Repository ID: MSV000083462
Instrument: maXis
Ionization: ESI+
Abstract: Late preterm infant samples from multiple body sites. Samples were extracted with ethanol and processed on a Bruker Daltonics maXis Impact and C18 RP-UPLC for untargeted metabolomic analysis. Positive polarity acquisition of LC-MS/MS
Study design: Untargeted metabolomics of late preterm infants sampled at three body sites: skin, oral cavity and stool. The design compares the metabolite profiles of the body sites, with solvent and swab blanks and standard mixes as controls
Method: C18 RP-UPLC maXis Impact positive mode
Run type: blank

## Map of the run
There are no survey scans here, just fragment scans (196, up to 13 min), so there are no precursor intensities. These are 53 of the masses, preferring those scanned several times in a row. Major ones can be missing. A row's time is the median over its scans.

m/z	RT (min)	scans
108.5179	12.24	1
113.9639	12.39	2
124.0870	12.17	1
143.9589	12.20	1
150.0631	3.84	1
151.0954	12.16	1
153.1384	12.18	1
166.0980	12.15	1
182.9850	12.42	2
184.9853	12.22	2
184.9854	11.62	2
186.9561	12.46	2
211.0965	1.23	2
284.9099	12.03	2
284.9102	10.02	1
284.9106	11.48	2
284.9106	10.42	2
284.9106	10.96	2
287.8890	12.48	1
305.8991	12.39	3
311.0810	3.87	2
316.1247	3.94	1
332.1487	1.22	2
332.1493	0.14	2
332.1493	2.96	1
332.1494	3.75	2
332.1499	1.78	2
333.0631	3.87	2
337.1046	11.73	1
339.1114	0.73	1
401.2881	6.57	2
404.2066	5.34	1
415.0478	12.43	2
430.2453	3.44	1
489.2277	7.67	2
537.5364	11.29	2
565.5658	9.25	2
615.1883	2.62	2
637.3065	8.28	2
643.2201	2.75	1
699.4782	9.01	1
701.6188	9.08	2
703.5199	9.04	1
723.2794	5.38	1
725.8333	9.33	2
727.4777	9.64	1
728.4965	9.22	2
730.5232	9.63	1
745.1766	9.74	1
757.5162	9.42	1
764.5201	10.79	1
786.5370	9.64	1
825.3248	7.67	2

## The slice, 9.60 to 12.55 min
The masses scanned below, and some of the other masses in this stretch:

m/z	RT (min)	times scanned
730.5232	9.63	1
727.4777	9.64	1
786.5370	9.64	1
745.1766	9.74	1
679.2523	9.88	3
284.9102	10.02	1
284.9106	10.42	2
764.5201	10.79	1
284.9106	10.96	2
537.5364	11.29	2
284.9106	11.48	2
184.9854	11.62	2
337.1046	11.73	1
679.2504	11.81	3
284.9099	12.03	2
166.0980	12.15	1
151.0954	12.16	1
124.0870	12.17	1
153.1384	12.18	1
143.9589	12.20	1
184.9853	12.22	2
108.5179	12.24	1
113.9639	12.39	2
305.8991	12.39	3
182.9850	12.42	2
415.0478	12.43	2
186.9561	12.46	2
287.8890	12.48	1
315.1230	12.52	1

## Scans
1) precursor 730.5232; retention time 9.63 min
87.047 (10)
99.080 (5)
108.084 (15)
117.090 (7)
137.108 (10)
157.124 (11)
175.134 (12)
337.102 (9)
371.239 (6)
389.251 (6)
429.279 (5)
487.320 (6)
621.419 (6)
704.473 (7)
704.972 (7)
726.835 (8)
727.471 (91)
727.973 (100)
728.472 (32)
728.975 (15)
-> Tentative composition C36H76NO13+. Some main peaks are unassigned, so the spectrum may be mixed.

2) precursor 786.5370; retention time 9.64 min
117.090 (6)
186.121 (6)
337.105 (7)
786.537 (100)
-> Tentative composition C44H78NNaO7P+. Another ion of the same compound would help confirm this.

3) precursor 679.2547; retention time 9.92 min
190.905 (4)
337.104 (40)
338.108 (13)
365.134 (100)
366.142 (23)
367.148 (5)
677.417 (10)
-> Formula candidates: C40H39O10+ 0.15. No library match.

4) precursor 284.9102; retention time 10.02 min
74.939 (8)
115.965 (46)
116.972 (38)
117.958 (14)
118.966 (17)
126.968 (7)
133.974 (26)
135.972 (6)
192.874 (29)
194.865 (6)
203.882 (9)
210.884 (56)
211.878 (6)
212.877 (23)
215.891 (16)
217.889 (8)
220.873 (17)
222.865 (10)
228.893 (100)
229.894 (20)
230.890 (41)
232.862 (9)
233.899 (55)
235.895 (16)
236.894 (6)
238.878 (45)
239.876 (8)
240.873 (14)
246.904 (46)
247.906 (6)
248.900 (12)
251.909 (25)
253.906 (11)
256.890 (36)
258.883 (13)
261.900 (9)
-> Reads as inorganic or metal-containing ion. (p = 0.80)

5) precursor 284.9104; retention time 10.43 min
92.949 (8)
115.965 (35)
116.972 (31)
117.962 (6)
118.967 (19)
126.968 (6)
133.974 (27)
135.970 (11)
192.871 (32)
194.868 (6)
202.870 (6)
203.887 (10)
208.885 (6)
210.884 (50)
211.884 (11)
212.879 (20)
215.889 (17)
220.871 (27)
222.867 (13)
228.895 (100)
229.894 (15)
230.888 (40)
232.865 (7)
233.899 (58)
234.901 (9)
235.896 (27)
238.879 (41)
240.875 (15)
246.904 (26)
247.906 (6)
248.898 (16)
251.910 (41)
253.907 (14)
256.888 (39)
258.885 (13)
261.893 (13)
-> Reads as inorganic or metal-containing ion. (p = 0.80)

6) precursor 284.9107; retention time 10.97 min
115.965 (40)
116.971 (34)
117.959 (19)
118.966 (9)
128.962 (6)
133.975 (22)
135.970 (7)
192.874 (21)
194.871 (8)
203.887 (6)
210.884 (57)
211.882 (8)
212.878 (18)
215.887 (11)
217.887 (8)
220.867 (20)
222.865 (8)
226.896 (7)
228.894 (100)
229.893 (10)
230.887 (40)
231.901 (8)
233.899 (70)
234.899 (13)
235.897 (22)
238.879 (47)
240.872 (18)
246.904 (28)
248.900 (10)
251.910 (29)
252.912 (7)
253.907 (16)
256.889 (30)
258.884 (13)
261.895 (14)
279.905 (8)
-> Reads as inorganic or metal-containing ion. (p = 0.80)

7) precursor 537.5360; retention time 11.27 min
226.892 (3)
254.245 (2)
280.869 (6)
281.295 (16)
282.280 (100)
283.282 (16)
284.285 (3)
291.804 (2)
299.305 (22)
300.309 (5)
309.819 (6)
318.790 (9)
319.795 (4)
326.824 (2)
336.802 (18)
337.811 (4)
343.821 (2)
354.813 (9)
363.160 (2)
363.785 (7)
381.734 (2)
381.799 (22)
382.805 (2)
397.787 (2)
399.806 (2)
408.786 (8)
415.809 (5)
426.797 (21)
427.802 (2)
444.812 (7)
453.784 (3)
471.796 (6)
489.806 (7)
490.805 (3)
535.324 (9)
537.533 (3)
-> [M+H]+ of C34H68N2O2; a weak lead is N-[2-(hexadecanoylamino)ethyl]hexadecanamide, CCCCCCCCCCCCCCCC(=O)NCCNC(=O)CCCCCCCCCCCCCCC or something close to it. (p = 0.65) Class: Fatty Acyls.

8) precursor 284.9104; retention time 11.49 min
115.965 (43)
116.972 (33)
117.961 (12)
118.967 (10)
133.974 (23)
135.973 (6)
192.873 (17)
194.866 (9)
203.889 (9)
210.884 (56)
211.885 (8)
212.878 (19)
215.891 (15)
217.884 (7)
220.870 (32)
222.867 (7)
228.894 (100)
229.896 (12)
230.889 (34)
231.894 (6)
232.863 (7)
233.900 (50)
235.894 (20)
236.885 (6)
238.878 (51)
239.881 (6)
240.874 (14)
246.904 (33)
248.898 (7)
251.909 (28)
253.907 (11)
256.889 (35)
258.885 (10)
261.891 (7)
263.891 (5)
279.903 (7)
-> Reads as inorganic or metal-containing ion. (p = 0.80)

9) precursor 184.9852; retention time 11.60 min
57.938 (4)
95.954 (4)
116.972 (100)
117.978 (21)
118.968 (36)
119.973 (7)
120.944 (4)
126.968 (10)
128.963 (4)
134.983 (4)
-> Reads as inorganic or metal-containing ion. (p = 0.80)

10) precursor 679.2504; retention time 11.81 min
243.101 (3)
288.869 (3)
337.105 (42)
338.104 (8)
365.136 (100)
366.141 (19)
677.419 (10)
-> Formula candidates: C38H40NaO10+ 0.12; C29H43O18+ 0.11; C40H39O10+ 0.10. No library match.

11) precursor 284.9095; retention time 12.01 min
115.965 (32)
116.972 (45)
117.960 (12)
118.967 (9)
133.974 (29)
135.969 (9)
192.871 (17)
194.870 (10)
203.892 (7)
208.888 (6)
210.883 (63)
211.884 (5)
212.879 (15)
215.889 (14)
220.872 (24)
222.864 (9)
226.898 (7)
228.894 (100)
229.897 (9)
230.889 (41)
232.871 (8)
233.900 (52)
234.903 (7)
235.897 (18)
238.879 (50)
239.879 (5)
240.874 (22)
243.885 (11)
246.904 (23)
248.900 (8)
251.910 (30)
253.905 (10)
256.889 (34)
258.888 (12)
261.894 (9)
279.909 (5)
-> Reads as inorganic or metal-containing ion. (p = 0.80)

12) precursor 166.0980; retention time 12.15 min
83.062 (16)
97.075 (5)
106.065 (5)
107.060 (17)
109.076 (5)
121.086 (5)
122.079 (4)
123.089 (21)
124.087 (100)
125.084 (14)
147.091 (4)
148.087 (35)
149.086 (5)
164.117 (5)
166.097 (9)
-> Precursor loses H2O to 148.087, C2H2O to 124.087. Likely formula C8H11N3O ([M+H]+, ion C8H12N3O+). (p = 0.80).
Possible structures for C8H11N3O [M+H]+ (probability):
6% N-(2,4-diaminophenyl)acetamide, CC(=O)Nc1ccc(N)cc1N
5% CC(=O)Nc1ccc(C)c(N)n1 (in silico)
4% CC(=O)Nc1nc(N)ccc1C (in silico)
4% CC(=O)Nc1cc(C)cc(N)n1 (in silico)
81% not listed

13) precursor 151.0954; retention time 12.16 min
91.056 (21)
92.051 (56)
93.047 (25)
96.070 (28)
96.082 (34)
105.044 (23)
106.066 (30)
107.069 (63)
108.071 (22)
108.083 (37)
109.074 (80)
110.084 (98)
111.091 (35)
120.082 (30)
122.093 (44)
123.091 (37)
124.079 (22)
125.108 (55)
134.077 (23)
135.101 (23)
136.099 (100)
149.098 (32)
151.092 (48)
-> By mass alone: 135.101 C6H15O3+, 107.069 C4H11O3+. Formula: undetermined. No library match.

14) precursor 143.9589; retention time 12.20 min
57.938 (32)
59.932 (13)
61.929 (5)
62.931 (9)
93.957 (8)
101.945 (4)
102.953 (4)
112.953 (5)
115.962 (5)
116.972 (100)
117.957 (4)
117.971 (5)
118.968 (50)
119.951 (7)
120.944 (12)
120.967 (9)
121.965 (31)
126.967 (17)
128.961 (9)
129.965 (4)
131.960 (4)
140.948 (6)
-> Reads as inorganic or metal-containing ion. (p = 0.80)

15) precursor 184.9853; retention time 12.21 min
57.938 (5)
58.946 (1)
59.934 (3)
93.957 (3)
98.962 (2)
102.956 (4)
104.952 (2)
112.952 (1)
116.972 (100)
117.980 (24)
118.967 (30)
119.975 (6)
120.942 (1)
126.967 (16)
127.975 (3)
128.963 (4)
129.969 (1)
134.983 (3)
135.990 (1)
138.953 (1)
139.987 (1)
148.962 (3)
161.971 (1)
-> Reads as inorganic or metal-containing ion. (p = 0.80)

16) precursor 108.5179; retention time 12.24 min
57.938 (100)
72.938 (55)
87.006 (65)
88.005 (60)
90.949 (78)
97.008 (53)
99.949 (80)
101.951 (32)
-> Reads as inorganic or metal-containing ion. A better scan would help confirm this. (p = 0.78)

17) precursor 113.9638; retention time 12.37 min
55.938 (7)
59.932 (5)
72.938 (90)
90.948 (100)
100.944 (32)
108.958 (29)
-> Reads as inorganic or metal-containing ion. (p = 0.80)

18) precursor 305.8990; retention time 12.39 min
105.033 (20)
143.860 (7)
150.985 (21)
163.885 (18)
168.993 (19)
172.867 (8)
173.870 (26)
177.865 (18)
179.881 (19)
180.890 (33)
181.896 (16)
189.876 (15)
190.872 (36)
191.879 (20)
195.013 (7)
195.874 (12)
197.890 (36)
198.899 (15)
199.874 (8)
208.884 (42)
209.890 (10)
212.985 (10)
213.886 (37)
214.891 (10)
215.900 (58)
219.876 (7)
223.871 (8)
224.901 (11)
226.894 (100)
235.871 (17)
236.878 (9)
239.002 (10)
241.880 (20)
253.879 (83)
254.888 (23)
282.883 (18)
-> Reads as inorganic or metal-containing ion. (p = 0.80)

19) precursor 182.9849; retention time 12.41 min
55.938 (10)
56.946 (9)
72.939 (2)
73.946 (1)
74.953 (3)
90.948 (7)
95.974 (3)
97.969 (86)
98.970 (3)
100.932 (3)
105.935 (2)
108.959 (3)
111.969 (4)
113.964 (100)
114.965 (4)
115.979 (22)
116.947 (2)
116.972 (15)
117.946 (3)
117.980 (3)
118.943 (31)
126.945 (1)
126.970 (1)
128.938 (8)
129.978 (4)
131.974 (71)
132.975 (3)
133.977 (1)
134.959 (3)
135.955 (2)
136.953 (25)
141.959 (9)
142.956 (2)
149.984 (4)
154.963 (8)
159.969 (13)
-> Reads as inorganic or metal-containing ion. (p = 0.80)

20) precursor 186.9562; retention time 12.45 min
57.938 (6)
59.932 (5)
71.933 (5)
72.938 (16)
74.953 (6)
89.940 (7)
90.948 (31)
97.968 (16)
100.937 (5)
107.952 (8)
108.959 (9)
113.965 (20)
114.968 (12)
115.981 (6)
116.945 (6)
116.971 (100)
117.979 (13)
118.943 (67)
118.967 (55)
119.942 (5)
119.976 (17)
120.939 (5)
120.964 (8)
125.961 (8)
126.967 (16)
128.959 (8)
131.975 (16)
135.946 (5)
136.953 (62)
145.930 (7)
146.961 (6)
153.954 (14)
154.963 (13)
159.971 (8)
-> Reads as inorganic or metal-containing ion. (p = 0.80)

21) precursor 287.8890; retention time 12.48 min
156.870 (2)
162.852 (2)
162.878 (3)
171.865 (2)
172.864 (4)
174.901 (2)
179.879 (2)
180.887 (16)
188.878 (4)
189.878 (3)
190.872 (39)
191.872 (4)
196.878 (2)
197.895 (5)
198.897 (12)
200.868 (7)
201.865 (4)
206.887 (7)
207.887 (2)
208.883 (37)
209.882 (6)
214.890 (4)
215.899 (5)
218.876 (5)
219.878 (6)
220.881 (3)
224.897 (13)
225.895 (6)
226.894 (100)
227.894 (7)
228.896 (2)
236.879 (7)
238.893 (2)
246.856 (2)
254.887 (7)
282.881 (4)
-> Reads as inorganic or metal-containing ion. (p = 0.80)

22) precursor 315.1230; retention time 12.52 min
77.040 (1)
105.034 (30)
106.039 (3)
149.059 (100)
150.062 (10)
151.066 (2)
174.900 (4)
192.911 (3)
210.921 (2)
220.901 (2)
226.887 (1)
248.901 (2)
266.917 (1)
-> Likely Diethylene glycol dibenzoate, O=C(OCCOCCOC(=O)c1ccccc1)c1ccccc1 or a close isomer (C18H18O5, [M+H]+). (p = 0.88).
Possible structures for C18H18O5 [M+H]+ (probability):
42% Diethylene glycol dibenzoate, O=C(OCCOCCOC(=O)c1ccccc1)c1ccccc1
58% not listed

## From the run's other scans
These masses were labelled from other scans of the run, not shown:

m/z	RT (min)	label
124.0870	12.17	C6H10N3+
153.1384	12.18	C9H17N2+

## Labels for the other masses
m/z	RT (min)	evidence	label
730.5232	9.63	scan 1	tentatively C36H76NO13+ (the spectrum may be mixed)
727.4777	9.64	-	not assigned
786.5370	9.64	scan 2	tentatively C44H78NNaO7P+
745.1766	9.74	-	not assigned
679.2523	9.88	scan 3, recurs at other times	not assigned (perhaps background, or a peak's tail)
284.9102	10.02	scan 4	probably an inorganic or metal-containing ion
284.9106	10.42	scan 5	probably an inorganic or metal-containing ion
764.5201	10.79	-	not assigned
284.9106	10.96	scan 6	probably an inorganic or metal-containing ion
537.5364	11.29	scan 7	tentatively N-[2-(hexadecanoylamino)ethyl]hexadecanamide or an isomer, C34H68N2O2 [M+H]+, usually a lab contaminant
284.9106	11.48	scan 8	probably an inorganic or metal-containing ion
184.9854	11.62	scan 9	probably an inorganic or metal-containing ion
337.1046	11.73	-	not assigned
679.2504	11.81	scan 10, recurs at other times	not assigned (perhaps background, or a peak's tail)
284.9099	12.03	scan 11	probably an inorganic or metal-containing ion
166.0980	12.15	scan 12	probably C8H11N3O [M+H]+
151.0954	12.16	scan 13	not assigned
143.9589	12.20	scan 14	probably an inorganic or metal-containing ion
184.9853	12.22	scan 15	probably an inorganic or metal-containing ion
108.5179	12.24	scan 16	probably an inorganic or metal-containing ion
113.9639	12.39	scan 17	probably an inorganic or metal-containing ion
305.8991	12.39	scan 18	probably an inorganic or metal-containing ion
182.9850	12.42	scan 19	probably an inorganic or metal-containing ion
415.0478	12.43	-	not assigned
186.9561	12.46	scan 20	probably an inorganic or metal-containing ion
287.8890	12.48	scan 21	probably an inorganic or metal-containing ion
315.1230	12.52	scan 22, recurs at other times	likely Diethylene glycol dibenzoate or an isomer, C18H18O5 [M+H]+, usually a lab contaminant (perhaps background, or a peak's tail)